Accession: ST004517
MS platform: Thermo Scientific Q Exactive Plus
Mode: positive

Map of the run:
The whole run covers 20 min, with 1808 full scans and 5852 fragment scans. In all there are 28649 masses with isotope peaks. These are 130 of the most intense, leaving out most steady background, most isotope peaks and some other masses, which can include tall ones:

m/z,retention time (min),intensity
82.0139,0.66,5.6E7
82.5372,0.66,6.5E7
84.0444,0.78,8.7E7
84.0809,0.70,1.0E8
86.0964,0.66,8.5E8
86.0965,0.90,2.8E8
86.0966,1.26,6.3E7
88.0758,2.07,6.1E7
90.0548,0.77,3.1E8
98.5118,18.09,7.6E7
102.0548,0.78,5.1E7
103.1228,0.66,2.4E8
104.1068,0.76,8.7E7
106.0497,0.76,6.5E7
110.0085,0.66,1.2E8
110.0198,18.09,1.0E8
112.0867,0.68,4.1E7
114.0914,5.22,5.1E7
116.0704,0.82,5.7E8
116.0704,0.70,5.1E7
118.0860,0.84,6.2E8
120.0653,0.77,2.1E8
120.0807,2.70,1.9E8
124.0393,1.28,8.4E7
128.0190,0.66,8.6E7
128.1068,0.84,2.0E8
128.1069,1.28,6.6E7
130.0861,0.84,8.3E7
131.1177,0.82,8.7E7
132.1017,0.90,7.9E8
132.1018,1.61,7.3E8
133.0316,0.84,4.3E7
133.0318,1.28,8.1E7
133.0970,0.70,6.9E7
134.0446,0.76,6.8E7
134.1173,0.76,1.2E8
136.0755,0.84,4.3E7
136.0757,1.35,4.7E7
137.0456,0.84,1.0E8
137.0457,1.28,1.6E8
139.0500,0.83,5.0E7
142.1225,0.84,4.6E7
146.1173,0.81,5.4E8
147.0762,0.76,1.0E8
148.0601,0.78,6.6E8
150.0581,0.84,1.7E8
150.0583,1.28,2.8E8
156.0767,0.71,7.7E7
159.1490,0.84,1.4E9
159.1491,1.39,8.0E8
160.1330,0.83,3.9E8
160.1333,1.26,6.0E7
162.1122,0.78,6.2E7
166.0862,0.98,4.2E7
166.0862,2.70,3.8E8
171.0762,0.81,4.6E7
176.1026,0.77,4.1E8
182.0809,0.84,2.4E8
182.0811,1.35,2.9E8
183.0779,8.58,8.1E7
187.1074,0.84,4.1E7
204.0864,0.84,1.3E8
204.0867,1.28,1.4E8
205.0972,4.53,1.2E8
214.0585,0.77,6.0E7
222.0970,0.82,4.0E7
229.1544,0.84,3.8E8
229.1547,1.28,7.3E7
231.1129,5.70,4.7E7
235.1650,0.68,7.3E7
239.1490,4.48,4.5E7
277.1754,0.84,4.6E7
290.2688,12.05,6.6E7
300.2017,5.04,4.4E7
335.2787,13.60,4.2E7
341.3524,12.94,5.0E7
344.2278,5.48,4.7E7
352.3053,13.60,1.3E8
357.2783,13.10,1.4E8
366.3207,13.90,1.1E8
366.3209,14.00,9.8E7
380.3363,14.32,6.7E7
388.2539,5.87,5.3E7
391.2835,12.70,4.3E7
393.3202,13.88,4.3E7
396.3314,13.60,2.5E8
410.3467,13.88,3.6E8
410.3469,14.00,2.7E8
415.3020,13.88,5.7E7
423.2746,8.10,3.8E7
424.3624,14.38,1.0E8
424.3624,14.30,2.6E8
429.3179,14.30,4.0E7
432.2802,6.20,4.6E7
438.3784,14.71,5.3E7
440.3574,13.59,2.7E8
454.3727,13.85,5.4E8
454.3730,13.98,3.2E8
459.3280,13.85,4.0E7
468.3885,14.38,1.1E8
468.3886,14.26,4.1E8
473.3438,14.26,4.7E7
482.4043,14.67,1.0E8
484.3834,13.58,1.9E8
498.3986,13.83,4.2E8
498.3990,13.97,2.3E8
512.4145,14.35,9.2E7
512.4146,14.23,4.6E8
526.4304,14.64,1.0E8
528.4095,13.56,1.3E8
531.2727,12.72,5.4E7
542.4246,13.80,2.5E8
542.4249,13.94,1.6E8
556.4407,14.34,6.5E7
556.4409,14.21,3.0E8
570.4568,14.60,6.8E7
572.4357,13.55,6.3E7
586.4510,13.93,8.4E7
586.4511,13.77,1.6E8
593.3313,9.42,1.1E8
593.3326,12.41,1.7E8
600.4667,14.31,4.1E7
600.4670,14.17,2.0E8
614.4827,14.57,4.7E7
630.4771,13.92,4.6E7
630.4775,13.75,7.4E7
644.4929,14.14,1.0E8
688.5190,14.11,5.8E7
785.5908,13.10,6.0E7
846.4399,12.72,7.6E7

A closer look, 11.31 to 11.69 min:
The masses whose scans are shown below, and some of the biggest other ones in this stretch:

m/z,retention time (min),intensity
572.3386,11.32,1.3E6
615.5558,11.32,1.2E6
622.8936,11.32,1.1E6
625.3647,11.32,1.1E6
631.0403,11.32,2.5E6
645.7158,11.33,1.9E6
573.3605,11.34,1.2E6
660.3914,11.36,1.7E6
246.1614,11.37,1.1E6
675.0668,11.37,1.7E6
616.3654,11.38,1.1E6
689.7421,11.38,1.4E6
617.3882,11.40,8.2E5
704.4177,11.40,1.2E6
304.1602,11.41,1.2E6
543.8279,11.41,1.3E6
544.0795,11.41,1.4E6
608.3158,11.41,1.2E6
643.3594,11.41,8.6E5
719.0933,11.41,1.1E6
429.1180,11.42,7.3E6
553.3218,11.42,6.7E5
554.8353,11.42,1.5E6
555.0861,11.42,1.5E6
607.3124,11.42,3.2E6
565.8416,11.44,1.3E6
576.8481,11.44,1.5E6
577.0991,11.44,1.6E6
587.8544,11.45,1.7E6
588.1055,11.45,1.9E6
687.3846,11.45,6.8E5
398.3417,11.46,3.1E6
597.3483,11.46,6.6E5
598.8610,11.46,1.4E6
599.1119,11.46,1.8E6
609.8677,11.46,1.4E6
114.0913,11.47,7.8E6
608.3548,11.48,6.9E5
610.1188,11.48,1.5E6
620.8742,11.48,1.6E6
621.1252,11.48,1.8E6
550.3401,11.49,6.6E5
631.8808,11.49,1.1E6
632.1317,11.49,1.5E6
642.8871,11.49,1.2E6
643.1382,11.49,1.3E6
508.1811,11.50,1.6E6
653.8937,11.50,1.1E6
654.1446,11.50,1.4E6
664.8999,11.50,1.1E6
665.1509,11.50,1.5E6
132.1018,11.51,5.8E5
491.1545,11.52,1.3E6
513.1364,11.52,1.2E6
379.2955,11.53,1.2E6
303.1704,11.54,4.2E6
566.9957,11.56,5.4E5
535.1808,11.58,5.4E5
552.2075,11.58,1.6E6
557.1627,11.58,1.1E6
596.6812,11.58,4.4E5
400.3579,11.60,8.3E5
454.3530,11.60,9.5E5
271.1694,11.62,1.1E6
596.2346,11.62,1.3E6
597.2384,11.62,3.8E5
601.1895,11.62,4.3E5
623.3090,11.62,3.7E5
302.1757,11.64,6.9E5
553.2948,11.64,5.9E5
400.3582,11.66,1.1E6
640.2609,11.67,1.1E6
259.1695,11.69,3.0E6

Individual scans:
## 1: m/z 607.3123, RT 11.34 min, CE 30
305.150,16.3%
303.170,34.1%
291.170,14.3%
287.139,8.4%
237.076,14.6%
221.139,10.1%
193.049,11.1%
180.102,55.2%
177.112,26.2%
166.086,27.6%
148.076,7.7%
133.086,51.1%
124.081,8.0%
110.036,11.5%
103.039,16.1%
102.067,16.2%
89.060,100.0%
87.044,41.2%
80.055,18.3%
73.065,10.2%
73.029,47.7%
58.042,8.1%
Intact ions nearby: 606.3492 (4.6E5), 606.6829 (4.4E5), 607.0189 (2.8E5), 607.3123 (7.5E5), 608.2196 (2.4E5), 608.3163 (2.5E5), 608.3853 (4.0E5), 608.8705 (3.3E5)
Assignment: Best ion formula, uncertain: C33H43N4O7+. Estimated probability 0.59. The spectrum may be mixed.
Annotated peaks:
73.029 C3H5O2+
73.065 C4H9O+
87.044 C4H7O2+
103.039 C4H7O3+
110.036 C6H6O2+•
148.076 C9H10NO+
166.086 C9H12NO2+
180.102 C10H14NO2+
193.049 C10H9O4+
237.076 C12H13O5+
287.139 C16H19N2O3+
291.170 C16H23N2O3+
303.170 C17H23N2O3+
305.150 C16H21N2O4+

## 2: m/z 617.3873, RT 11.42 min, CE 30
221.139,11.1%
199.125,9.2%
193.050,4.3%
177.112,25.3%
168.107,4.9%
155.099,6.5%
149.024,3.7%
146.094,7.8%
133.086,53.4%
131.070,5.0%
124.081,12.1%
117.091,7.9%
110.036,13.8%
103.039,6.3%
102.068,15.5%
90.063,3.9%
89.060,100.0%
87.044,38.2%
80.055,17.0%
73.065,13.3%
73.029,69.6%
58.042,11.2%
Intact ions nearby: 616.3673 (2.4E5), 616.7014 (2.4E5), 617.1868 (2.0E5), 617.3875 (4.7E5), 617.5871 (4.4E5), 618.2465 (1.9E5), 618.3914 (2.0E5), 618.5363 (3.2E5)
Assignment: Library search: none. Formula: undetermined. Small ions: 133.086 C6H13O3+, 117.091 C6H13O2+, 103.039 C4H7O3+, 89.060 C4H9O2+, 87.044 C4H7O2+, 73.065 C4H9O+, 73.029 C3H5O2+. Possible markers: 133.086 (polyethylene glycol unit), 89.060 (polyethylene glycol unit). The spectrum may be mixed.

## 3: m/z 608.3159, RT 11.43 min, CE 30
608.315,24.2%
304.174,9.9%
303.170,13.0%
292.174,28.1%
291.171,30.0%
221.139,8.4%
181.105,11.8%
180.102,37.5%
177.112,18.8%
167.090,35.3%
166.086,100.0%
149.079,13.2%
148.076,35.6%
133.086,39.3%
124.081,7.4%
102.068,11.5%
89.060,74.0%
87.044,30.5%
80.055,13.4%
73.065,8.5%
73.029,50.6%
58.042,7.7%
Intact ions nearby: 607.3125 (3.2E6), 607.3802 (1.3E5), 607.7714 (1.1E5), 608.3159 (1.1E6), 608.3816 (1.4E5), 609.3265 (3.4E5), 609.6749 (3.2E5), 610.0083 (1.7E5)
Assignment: Best ion formula, uncertain: C33H43N4O7+. The selected precursor is its M+1 isotope peak. Estimated probability 0.85.

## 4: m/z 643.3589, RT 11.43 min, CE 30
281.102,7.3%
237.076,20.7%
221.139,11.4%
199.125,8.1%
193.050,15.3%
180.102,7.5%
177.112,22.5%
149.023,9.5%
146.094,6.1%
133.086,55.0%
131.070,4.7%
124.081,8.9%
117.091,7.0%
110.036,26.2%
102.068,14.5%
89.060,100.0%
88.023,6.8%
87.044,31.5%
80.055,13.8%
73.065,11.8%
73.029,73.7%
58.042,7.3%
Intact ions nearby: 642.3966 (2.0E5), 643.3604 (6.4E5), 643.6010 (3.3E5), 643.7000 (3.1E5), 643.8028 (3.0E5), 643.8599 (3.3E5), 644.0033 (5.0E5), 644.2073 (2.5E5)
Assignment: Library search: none. Formula candidates: C35H51N2O9+ 0.36. Small ions: 133.086 C6H13O3+, 117.091 C6H13O2+, 89.060 C4H9O2+, 87.044 C4H7O2+, 73.065 C4H9O+, 73.029 C3H5O2+. Possible markers: 133.086 (polyethylene glycol unit), 89.060 (polyethylene glycol unit). The spectrum may be mixed.

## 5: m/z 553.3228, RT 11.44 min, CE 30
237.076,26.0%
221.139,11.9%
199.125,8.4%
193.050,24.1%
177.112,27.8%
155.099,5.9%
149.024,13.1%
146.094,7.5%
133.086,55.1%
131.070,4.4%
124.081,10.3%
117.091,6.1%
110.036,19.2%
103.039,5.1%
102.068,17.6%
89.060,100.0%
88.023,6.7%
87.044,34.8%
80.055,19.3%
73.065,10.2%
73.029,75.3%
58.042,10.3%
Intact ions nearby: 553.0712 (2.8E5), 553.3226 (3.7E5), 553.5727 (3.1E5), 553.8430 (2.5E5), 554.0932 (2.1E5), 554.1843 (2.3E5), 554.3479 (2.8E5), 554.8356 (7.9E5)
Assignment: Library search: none. Formula candidates: C26H49O12+ 0.41; C27H45N4O8+ 0.12. Small ions: 133.086 C6H13O3+, 117.091 C6H13O2+, 103.039 C4H7O3+, 89.060 C4H9O2+, 87.044 C4H7O2+, 73.065 C4H9O+, 73.029 C3H5O2+. Possible markers: 133.086 (polyethylene glycol unit), 89.060 (polyethylene glycol unit). The spectrum may be mixed.

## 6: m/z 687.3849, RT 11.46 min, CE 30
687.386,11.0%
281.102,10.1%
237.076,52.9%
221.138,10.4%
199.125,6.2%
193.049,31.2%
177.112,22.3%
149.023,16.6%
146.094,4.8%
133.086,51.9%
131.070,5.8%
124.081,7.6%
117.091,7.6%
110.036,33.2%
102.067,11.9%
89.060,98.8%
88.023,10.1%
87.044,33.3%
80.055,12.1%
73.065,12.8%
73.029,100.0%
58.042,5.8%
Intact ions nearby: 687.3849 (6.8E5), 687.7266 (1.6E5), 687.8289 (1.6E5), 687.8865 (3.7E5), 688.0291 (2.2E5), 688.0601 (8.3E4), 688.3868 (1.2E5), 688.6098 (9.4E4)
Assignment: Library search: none. Formula candidates: C37H55N2O10+ 0.35; C40H56NaO8+ 0.09. Small ions: 133.086 C6H13O3+, 131.070 C6H11O3+, 117.091 C6H13O2+, 89.060 C4H9O2+, 87.044 C4H7O2+, 73.065 C4H9O+, 73.029 C3H5O2+. Possible markers: 133.086 (polyethylene glycol unit), 89.060 (polyethylene glycol unit). The spectrum may be mixed.

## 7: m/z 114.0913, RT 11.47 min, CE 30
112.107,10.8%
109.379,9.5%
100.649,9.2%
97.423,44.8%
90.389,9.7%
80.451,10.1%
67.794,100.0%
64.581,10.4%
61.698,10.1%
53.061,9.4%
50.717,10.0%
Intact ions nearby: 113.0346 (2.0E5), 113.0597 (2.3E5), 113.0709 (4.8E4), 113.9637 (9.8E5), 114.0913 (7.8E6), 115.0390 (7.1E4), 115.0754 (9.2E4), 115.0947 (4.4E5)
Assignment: Best ion formula, uncertain: C6H12NO+. A better scan would help confirm this. Much of the strong signal is not assigned to this ion.

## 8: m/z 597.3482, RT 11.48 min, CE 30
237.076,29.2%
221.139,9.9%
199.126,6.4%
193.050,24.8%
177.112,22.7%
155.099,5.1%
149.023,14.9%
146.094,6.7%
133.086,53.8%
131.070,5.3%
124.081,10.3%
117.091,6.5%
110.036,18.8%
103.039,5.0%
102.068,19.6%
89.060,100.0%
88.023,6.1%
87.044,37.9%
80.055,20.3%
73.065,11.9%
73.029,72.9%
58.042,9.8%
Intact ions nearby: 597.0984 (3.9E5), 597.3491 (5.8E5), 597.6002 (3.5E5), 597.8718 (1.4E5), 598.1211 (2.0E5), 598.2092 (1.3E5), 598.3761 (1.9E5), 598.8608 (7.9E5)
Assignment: Best ion formula, uncertain: C28H53O13+. The call may need more than this one scan. Estimated probability 0.78. The spectrum may be mixed.
Annotated peaks:
73.029 C3H5O2+
73.065 C4H9O+
87.044 C4H7O2+
89.060 C4H9O2+
103.039 C4H7O3+
110.036 C6H6O2+•
117.091 C6H13O2+
131.070 C6H11O3+
133.086 C6H13O3+
149.023 C8H5O3+
177.112 C8H17O4+
193.050 C10H9O4+
221.139 C10H21O5+
237.076 C12H13O5+

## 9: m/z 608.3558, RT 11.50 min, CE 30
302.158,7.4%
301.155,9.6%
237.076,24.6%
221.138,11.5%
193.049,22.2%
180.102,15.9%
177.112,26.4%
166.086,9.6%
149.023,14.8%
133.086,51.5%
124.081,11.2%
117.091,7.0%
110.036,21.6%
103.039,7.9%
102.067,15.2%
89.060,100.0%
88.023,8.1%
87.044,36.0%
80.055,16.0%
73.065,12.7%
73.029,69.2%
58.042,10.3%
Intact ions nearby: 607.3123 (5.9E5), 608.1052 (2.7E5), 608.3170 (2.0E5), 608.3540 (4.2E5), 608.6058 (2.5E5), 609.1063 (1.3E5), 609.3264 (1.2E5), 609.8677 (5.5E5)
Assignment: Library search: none. Formula candidates: C29H55NO10P+ 0.77; C34H51NNaO7+ 0.11. The first would be C29H54NO10P as [M+H]+. Assuming C29H55NO10P+: assigned product ions: 237.076 C12H13O5+, 221.138 C10H21O5+, 193.049 C10H9O4+, 180.102 C10H14NO2+, 177.112 C8H17O4+, 166.086 C9H12NO2+, 149.023 C8H5O3+, 133.086 C6H13O3+, 117.091 C6H13O2+, 103.039 C4H7O3+, 89.060 C4H9O2+, 87.044 C4H7O2+, 73.065 C4H9O+, 73.029 C3H5O2+. The spectrum may be mixed.

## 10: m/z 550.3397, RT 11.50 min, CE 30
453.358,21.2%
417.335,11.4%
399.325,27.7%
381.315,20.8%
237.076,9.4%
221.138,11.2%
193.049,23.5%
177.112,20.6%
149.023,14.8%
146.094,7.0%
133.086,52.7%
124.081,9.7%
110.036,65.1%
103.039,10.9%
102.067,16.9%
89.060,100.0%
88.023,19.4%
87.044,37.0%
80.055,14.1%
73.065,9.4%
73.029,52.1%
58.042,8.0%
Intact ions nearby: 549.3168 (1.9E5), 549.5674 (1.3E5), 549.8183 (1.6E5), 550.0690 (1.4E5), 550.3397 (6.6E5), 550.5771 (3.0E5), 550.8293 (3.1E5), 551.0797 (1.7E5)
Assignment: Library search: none. Formula: undetermined. Small ions: 133.086 C6H13O3+, 103.039 C4H7O3+, 89.060 C4H9O2+, 87.044 C4H7O2+, 73.065 C4H9O+, 73.029 C3H5O2+. Possible markers: 133.086 (polyethylene glycol unit), 89.060 (polyethylene glycol unit). The spectrum may be mixed.

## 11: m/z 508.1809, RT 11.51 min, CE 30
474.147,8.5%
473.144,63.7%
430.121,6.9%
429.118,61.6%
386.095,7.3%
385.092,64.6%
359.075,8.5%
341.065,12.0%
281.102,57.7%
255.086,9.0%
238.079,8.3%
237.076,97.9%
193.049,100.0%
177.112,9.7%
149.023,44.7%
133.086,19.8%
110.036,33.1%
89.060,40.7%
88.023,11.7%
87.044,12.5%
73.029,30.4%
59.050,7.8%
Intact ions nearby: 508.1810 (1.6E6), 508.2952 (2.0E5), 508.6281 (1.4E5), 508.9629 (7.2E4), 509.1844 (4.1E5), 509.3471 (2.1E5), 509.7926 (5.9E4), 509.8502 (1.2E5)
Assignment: C24H30NO11+; most likely C24H26O11 as [M+NH4]+. No structure assigned. Estimated probability 0.78.
Annotated peaks:
59.050 C3H7O+
73.029 C3H5O2+
87.044 C4H7O2+
89.060 C4H9O2+
110.036 C6H6O2+•
133.086 C6H13O3+
149.023 C8H5O3+
177.112 C8H17O4+
193.049 C10H9O4+
237.076 C12H13O5+
255.086 C12H15O6+
281.102 C14H17O6+
359.075 C18H15O8+ loss of C6H15NO3
429.118 C22H21O9+
473.144 C24H25O10+ loss of H2O + NH3

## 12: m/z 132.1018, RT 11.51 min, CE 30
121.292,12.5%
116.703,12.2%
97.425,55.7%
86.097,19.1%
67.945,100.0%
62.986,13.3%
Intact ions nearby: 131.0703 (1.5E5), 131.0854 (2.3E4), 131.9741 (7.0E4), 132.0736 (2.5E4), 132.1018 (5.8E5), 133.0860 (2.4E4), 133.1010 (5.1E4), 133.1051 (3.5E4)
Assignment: C6H14NO2+; most likely C6H13NO2 as [M+H]+. No structure assigned. Much of the strong signal is not assigned to this ion.

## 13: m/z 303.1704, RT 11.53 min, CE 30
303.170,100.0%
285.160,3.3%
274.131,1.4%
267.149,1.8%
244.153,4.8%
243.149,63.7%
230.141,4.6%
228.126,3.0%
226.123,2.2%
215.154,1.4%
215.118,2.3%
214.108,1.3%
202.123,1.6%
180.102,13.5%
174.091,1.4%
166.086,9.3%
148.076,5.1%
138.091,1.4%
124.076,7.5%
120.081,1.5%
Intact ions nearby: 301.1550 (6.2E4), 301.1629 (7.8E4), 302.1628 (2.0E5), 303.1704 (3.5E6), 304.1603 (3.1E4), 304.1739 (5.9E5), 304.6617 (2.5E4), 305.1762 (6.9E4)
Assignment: Tentatively CCC1=C(C)C(=O)NC1=Cc1[nH]c(C)c(CCC(=O)O)c1C or a related isomer (C17H22N2O3, [M+H]+). Estimated probability 0.52. Likely class: Tetrapyrroles and derivatives.
Annotated peaks:
124.076 C7H10NO+ loss of C10H13NO2
148.076 C9H10NO+ loss of C8H13NO2
166.086 C9H12NO2+ loss of C8H11NO
180.102 C10H14NO2+ loss of C7H9NO
243.149 C15H19N2O+ loss of C2H4O2
285.160 C17H21N2O2+ loss of H2O
303.170 C17H23N2O3+ precursor
Structure candidates for C17H22N2O3 [M+H]+, most likely first:
CCC1=C(C)C(=O)NC1=Cc1[nH]c(C)c(CCC(=O)O)c1C, p=0.29
CCC1=C(CC)C(=Cc2[nH]cc(CCC(=O)O)c2C)NC1=O, p=0.05
CCC1=C(C)C(=O)NC1=Cc1cc(C)c(CCCC(=O)O)[nH]1, p=0.04
other, p=0.62

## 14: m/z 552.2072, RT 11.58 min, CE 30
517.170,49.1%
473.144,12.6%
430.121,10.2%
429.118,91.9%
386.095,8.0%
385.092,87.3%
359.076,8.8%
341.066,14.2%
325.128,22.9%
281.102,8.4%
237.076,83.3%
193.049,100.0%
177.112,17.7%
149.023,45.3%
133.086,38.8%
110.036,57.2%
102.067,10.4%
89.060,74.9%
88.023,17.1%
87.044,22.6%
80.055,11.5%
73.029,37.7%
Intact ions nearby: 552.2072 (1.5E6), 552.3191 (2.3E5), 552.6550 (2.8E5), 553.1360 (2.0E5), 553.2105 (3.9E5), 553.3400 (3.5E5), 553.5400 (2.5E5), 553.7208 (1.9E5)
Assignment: C26H34NO12+; most likely C26H30O12 as [M+NH4]+. No structure assigned. Estimated probability 0.78. The spectrum may be mixed.
Annotated peaks:
73.029 C3H5O2+
87.044 C4H7O2+
89.060 C4H9O2+
110.036 C6H6O2+•
133.086 C6H13O3+
149.023 C8H5O3+
177.112 C8H17O4+
193.049 C10H9O4+
237.076 C12H13O5+
281.102 C14H17O6+
325.128 C16H21O7+
359.076 C18H15O8+ loss of C8H19NO4
473.144 C24H25O10+
517.170 C26H29O11+ loss of H2O + NH3

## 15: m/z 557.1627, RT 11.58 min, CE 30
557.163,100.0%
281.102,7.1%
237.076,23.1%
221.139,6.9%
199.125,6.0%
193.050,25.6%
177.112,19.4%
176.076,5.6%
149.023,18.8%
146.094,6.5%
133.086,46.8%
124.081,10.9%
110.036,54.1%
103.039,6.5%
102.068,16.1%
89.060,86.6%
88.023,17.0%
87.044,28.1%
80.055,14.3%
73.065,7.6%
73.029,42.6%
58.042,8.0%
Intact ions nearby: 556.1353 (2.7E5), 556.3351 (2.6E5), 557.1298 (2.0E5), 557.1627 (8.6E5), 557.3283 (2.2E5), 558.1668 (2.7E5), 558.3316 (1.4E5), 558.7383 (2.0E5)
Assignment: Elutes with scan 14, and together they fit one molecule, C26H30O12, as [M+NH4]+ there and [M+Na]+ here. The ion is then C26H30NaO12+.
Annotated peaks:
73.029 C3H5O2+
73.065 C4H9O+
87.044 C4H7O2+
89.060 C4H9O2+
103.039 C4H7O3+
110.036 C6H6O2+•
133.086 C6H13O3+
149.023 C8H5O3+
177.112 C8H17O4+
193.050 C10H9O4+
221.139 C10H21O5+
237.076 C12H13O5+
281.102 C14H17O6+
557.163 C26H30NaO12+ precursor

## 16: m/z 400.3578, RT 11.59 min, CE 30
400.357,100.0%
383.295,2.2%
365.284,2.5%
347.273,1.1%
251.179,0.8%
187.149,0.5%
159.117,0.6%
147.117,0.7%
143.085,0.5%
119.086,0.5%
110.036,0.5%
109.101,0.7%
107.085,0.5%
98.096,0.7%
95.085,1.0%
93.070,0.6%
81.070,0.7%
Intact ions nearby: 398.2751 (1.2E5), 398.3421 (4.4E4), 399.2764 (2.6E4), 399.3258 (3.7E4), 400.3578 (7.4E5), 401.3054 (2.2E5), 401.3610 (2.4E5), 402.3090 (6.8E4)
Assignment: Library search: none. Formula: undetermined. Small ions: 159.117 C12H15+, 147.117 C11H15+, 143.085 C11H11+, 119.086 C9H11+, 109.101 C8H13+, 107.085 C8H11+, 98.096 C6H12N+, 95.085 C7H11+, 93.070 C7H9+, 81.070 C6H9+.

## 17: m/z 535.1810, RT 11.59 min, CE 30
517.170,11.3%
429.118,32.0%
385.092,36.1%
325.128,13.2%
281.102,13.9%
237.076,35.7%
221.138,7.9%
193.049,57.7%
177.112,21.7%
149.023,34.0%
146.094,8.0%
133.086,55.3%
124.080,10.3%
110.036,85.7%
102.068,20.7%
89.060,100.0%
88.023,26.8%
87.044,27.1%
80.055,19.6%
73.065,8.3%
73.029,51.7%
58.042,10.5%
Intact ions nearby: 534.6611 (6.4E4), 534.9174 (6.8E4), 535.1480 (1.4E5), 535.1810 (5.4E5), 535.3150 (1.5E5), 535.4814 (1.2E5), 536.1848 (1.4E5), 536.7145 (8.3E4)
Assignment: Comes out with scan 14, and the two masses fit one molecule, C26H30O12, as [M+NH4]+ there and [M+H]+ here. The ion is then C26H31O12+.
Annotated peaks:
73.029 C3H5O2+
73.065 C4H9O+
87.044 C4H7O2+
89.060 C4H9O2+
110.036 C6H6O2+•
133.086 C6H13O3+
149.023 C8H5O3+
177.112 C8H17O4+
193.049 C10H9O4+
221.138 C10H21O5+
237.076 C12H13O5+
281.102 C14H17O6+
325.128 C16H21O7+
385.092 C20H17O8+ loss of C6H14O4
429.118 C22H21O9+ loss of C4H10O3
517.170 C26H29O11+ loss of H2O
Structure candidates for C26H30O12 [M+H]+, most likely first:
O=C(O)c1ccccc1C(=O)OCCOCCOCCOCCOCCOC(=O)c1ccccc1C(=O)O, p=0.16
other, p=0.84

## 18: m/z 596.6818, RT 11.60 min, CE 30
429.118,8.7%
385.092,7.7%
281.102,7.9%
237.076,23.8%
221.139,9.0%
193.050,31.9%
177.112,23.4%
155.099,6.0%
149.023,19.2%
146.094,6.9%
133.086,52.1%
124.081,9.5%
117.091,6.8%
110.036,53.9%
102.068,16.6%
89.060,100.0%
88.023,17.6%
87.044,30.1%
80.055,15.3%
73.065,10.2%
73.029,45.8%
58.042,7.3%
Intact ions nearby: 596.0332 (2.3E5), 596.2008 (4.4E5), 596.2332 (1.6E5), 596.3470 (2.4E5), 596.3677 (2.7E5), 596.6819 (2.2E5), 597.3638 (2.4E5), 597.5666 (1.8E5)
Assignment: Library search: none. Formula: undetermined. Small ions: 133.086 C6H13O3+, 117.091 C6H13O2+, 89.060 C4H9O2+, 87.044 C4H7O2+, 73.065 C4H9O+, 73.029 C3H5O2+. Possible markers: 133.086 (polyethylene glycol unit), 89.060 (polyethylene glycol unit). The spectrum may be mixed.

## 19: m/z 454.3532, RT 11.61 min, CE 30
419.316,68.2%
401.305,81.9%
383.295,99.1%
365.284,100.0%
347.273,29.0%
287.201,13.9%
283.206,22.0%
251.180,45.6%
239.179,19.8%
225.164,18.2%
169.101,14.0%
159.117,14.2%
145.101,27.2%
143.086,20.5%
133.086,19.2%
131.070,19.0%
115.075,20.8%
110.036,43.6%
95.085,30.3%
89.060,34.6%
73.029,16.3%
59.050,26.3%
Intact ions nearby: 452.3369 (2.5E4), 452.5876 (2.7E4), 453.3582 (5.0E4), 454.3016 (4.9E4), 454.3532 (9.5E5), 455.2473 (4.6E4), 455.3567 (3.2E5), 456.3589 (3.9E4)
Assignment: C26H48NO5+; most likely C26H44O5 as [M+NH4]+. No structure assigned. Estimated probability 0.78. Likely class: Steroids and steroid derivatives.
Annotated peaks:
59.050 C3H7O+
73.029 C3H5O2+
95.085 C7H11+
110.036 C6H6O2+•
115.075 C6H11O2+
131.070 C6H11O3+
143.086 C11H11+
145.101 C11H13+
159.117 C12H15+
169.101 C13H13+
225.164 C17H21+
239.179 C18H23+
365.284 C26H37O+
383.295 C26H39O2+
401.305 C26H41O3+ loss of 2 H2O + NH3
419.316 C26H43O4+ loss of H2O + NH3

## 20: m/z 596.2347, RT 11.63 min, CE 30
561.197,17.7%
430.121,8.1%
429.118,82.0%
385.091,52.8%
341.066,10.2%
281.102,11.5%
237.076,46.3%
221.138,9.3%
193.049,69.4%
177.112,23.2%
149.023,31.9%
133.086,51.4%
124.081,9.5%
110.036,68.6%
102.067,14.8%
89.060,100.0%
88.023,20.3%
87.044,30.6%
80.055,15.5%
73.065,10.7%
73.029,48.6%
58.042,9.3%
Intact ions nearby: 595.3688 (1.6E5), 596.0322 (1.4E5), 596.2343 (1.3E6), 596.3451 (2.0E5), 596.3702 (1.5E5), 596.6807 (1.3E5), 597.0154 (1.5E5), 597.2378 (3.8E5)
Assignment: Best ion formula, uncertain: C28H38NO13+. Estimated probability 0.50. The spectrum may be mixed.
Annotated peaks:
73.029 C3H5O2+
73.065 C4H9O+
87.044 C4H7O2+
89.060 C4H9O2+
110.036 C6H6O2+•
133.086 C6H13O3+
149.023 C8H5O3+
177.112 C8H17O4+
193.049 C10H9O4+
221.138 C10H21O5+
237.076 C12H13O5+
281.102 C14H17O6+
561.197 C28H33O12+ loss of H2O + NH3

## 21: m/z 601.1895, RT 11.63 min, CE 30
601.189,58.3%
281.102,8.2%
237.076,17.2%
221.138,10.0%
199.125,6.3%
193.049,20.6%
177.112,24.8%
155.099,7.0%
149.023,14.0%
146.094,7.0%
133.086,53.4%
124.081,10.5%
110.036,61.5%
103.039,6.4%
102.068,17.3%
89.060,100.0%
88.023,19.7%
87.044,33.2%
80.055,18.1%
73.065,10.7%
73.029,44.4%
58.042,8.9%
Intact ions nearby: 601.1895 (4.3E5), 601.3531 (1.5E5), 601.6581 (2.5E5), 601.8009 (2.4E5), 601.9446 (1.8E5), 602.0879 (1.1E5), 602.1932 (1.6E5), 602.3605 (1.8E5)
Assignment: Best ion formula, uncertain: C28H34NaO13+. This ion alone may not settle the call. Estimated probability 0.66. The spectrum may be mixed.
Annotated peaks:
73.029 C3H5O2+
73.065 C4H9O+
87.044 C4H7O2+
89.060 C4H9O2+
103.039 C4H7O3+
110.036 C6H6O2+•
133.086 C6H13O3+
149.023 C8H5O3+
177.112 C8H17O4+
193.049 C10H9O4+
221.138 C10H21O5+
237.076 C12H13O5+
281.102 C14H17O6+
601.189 C28H34NaO13+ precursor

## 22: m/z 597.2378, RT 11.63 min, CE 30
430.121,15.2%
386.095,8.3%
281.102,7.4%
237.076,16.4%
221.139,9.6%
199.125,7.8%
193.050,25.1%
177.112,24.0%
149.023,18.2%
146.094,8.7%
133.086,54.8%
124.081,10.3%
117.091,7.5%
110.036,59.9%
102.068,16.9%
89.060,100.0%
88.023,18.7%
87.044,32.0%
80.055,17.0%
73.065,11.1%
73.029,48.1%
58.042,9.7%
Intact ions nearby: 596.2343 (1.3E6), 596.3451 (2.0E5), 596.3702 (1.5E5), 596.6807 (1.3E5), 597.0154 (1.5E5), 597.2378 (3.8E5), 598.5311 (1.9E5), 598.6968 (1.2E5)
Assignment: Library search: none. Formula: undetermined. Small ions: 133.086 C6H13O3+, 117.091 C6H13O2+, 89.060 C4H9O2+, 87.044 C4H7O2+, 73.065 C4H9O+, 73.029 C3H5O2+. Possible markers: 133.086 (polyethylene glycol unit), 89.060 (polyethylene glycol unit). The spectrum may be mixed.

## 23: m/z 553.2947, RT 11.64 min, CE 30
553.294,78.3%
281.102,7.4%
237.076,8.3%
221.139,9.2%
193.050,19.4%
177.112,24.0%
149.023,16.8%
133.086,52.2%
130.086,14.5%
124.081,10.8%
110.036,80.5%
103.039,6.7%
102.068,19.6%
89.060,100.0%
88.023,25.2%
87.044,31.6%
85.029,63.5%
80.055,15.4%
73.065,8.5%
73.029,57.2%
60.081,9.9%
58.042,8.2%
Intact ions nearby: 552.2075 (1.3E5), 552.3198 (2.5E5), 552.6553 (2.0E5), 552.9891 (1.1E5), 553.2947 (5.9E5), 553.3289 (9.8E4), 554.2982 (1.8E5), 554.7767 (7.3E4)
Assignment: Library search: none. Formula: undetermined. Small ions: 133.086 C6H13O3+, 130.086 C6H12NO2+, 103.039 C4H7O3+, 89.060 C4H9O2+, 87.044 C4H7O2+, 85.029 C4H5O2+, 73.065 C4H9O+, 73.029 C3H5O2+, 60.081 C3H10N+. Possible markers: 133.086 (polyethylene glycol unit), 89.060 (polyethylene glycol unit), 85.029 (the acylcarnitine marker). The spectrum may be mixed.

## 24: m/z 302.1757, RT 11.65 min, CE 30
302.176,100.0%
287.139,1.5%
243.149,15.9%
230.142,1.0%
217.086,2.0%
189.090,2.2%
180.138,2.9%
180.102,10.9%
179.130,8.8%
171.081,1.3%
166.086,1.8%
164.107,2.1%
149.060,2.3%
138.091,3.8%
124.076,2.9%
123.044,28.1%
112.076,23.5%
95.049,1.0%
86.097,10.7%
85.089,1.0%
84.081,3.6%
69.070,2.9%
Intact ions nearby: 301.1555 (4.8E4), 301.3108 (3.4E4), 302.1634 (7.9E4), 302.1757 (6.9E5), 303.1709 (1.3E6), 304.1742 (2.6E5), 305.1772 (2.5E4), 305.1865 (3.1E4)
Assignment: C18H24NO3+; most likely C18H23NO3 as [M+H]+. No structure assigned. Estimated probability 0.84.
Annotated peaks:
69.070 C5H9+
84.081 C5H10N+
86.097 C5H12N+
112.076 C6H10NO+ loss of C12H14O2
123.044 C7H7O2+ loss of C11H17NO
124.076 C7H10NO+ loss of C11H14O2
138.091 C8H12NO+ loss of C10H12O2
149.060 C9H9O2+ loss of C9H15NO
164.107 C10H14NO+ loss of C8H10O2
166.086 C9H12NO2+ loss of C9H12O
171.081 C12H11O+ loss of C6H13NO2
179.130 C11H17NO+•
180.102 C10H14NO2+ loss of C8H10O
180.138 C11H18NO+ loss of C7H6O2
189.090 C12H13O2+ loss of C6H11NO
217.086 C13H13O3+ loss of C5H11N
302.176 C18H24NO3+ precursor
Structure candidates for C18H23NO3 [M+H]+, most likely first:
O=C(C=CC=CCCc1ccc(O)c(O)c1)N1CCCCC1 (in silico), p=0.17
other, p=0.83

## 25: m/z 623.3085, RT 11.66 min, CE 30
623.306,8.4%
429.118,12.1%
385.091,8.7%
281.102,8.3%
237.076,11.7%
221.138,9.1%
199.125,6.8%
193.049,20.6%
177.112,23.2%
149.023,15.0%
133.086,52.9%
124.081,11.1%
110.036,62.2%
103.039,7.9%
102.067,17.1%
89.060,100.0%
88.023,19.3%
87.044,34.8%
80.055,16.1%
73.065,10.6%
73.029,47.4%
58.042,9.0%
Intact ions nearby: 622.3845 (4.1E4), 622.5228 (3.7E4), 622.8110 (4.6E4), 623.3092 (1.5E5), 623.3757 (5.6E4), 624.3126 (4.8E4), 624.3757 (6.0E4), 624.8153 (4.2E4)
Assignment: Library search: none. Formula: undetermined. Small ions: 133.086 C6H13O3+, 103.039 C4H7O3+, 89.060 C4H9O2+, 87.044 C4H7O2+, 73.065 C4H9O+, 73.029 C3H5O2+. Possible markers: 133.086 (polyethylene glycol unit), 89.060 (polyethylene glycol unit). The spectrum may be mixed.

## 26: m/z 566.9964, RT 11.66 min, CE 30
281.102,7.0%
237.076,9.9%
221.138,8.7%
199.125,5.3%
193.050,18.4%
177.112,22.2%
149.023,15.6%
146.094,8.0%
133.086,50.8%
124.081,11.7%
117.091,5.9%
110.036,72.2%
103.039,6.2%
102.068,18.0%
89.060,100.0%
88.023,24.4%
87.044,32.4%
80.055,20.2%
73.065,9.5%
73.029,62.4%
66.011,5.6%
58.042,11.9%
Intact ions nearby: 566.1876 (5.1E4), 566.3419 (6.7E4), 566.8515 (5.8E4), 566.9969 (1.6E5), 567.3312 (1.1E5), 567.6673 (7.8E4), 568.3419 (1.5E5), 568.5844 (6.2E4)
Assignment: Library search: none. Formula: undetermined. Small ions: 133.086 C6H13O3+, 117.091 C6H13O2+, 103.039 C4H7O3+, 89.060 C4H9O2+, 87.044 C4H7O2+, 73.065 C4H9O+, 73.029 C3H5O2+. Possible markers: 133.086 (polyethylene glycol unit), 89.060 (polyethylene glycol unit). The spectrum may be mixed.

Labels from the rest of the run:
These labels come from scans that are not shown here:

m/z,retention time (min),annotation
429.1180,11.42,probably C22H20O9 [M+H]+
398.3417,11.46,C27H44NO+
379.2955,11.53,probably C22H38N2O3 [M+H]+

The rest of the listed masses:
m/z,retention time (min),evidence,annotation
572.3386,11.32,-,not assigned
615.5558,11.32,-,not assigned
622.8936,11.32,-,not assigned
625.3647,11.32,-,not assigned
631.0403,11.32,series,"likely an ethoxylated polymer, in a series 44.026 Da apart in neutral mass"
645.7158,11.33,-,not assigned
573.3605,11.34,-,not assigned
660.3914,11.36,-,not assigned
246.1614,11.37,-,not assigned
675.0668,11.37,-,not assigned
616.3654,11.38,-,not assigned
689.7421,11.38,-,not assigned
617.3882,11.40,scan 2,not assigned
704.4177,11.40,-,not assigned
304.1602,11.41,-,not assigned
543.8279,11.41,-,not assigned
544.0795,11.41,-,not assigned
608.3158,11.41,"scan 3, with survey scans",probably an isotope peak of 607.3124
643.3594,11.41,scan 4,not assigned
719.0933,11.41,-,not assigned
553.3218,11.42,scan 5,not assigned
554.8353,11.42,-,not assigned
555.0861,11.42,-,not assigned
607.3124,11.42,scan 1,tentatively C33H43N4O7+ (the spectrum may be mixed)
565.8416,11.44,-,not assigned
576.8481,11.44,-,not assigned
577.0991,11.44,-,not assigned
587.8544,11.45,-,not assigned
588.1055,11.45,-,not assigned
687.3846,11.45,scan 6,not assigned
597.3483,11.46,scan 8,tentatively C28H53O13+ (the spectrum may be mixed)
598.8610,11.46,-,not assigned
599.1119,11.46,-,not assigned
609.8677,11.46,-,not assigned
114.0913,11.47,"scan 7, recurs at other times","tentatively C6H12NO+ (the spectrum may be mixed) (perhaps background, or a peak's tail)"
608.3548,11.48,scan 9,not assigned
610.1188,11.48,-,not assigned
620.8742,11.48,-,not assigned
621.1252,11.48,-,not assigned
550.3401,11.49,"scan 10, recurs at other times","not assigned (perhaps background, or a peak's tail)"
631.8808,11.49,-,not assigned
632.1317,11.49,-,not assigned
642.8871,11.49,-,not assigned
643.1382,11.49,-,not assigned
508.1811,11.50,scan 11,probably C24H26O11 [M+NH4]+
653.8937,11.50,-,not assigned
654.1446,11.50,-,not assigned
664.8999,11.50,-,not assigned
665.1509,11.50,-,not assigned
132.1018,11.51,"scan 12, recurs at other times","probably C6H13NO2 [M+H]+ (the spectrum may be mixed) (perhaps background, or a peak's tail)"
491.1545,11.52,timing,probably [M+H]+ of the molecule that gives 508.1811 (C24H26O11)
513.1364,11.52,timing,probably [M+Na]+ of the molecule that gives 508.1811 (C24H26O11)
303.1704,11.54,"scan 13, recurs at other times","tentatively CCC1=C(C)C(=O)NC1=Cc1[nH]c(C)c(CCC(=O)O)c1C or an isomer, C17H22N2O3 [M+H]+ (perhaps background, or a peak's tail)"
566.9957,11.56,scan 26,not assigned
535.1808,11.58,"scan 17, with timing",probably [M+H]+ of the molecule that gives 552.2075 (C26H30O12)
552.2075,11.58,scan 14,probably C26H30O12 [M+NH4]+ (the spectrum may be mixed)
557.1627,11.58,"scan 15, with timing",probably [M+Na]+ of the molecule that gives 552.2075 (C26H30O12)
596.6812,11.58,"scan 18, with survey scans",probably an isotope peak of 596.3467
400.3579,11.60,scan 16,not assigned
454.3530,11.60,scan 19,probably C26H44O5 [M+NH4]+
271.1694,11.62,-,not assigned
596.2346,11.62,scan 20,tentatively C28H38NO13+ (the spectrum may be mixed)
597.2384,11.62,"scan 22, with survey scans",probably an isotope peak of 596.2346
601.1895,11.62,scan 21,tentatively C28H34NaO13+ (the spectrum may be mixed)
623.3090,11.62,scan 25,not assigned
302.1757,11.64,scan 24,probably C18H23NO3 [M+H]+
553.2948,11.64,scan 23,not assigned
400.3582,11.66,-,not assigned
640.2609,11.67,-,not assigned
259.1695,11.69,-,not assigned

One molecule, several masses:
- At 11.50 min, 3 masses probably come from one molecule, C24H26O11: 508.1811 [M+NH4]+, 491.1545 [M+H]+ and 513.1364 [M+Na]+.
- At 11.58 min, 3 masses probably come from one molecule, C26H30O12: 552.2075 [M+NH4]+, 535.1808 [M+H]+ and 557.1627 [M+Na]+.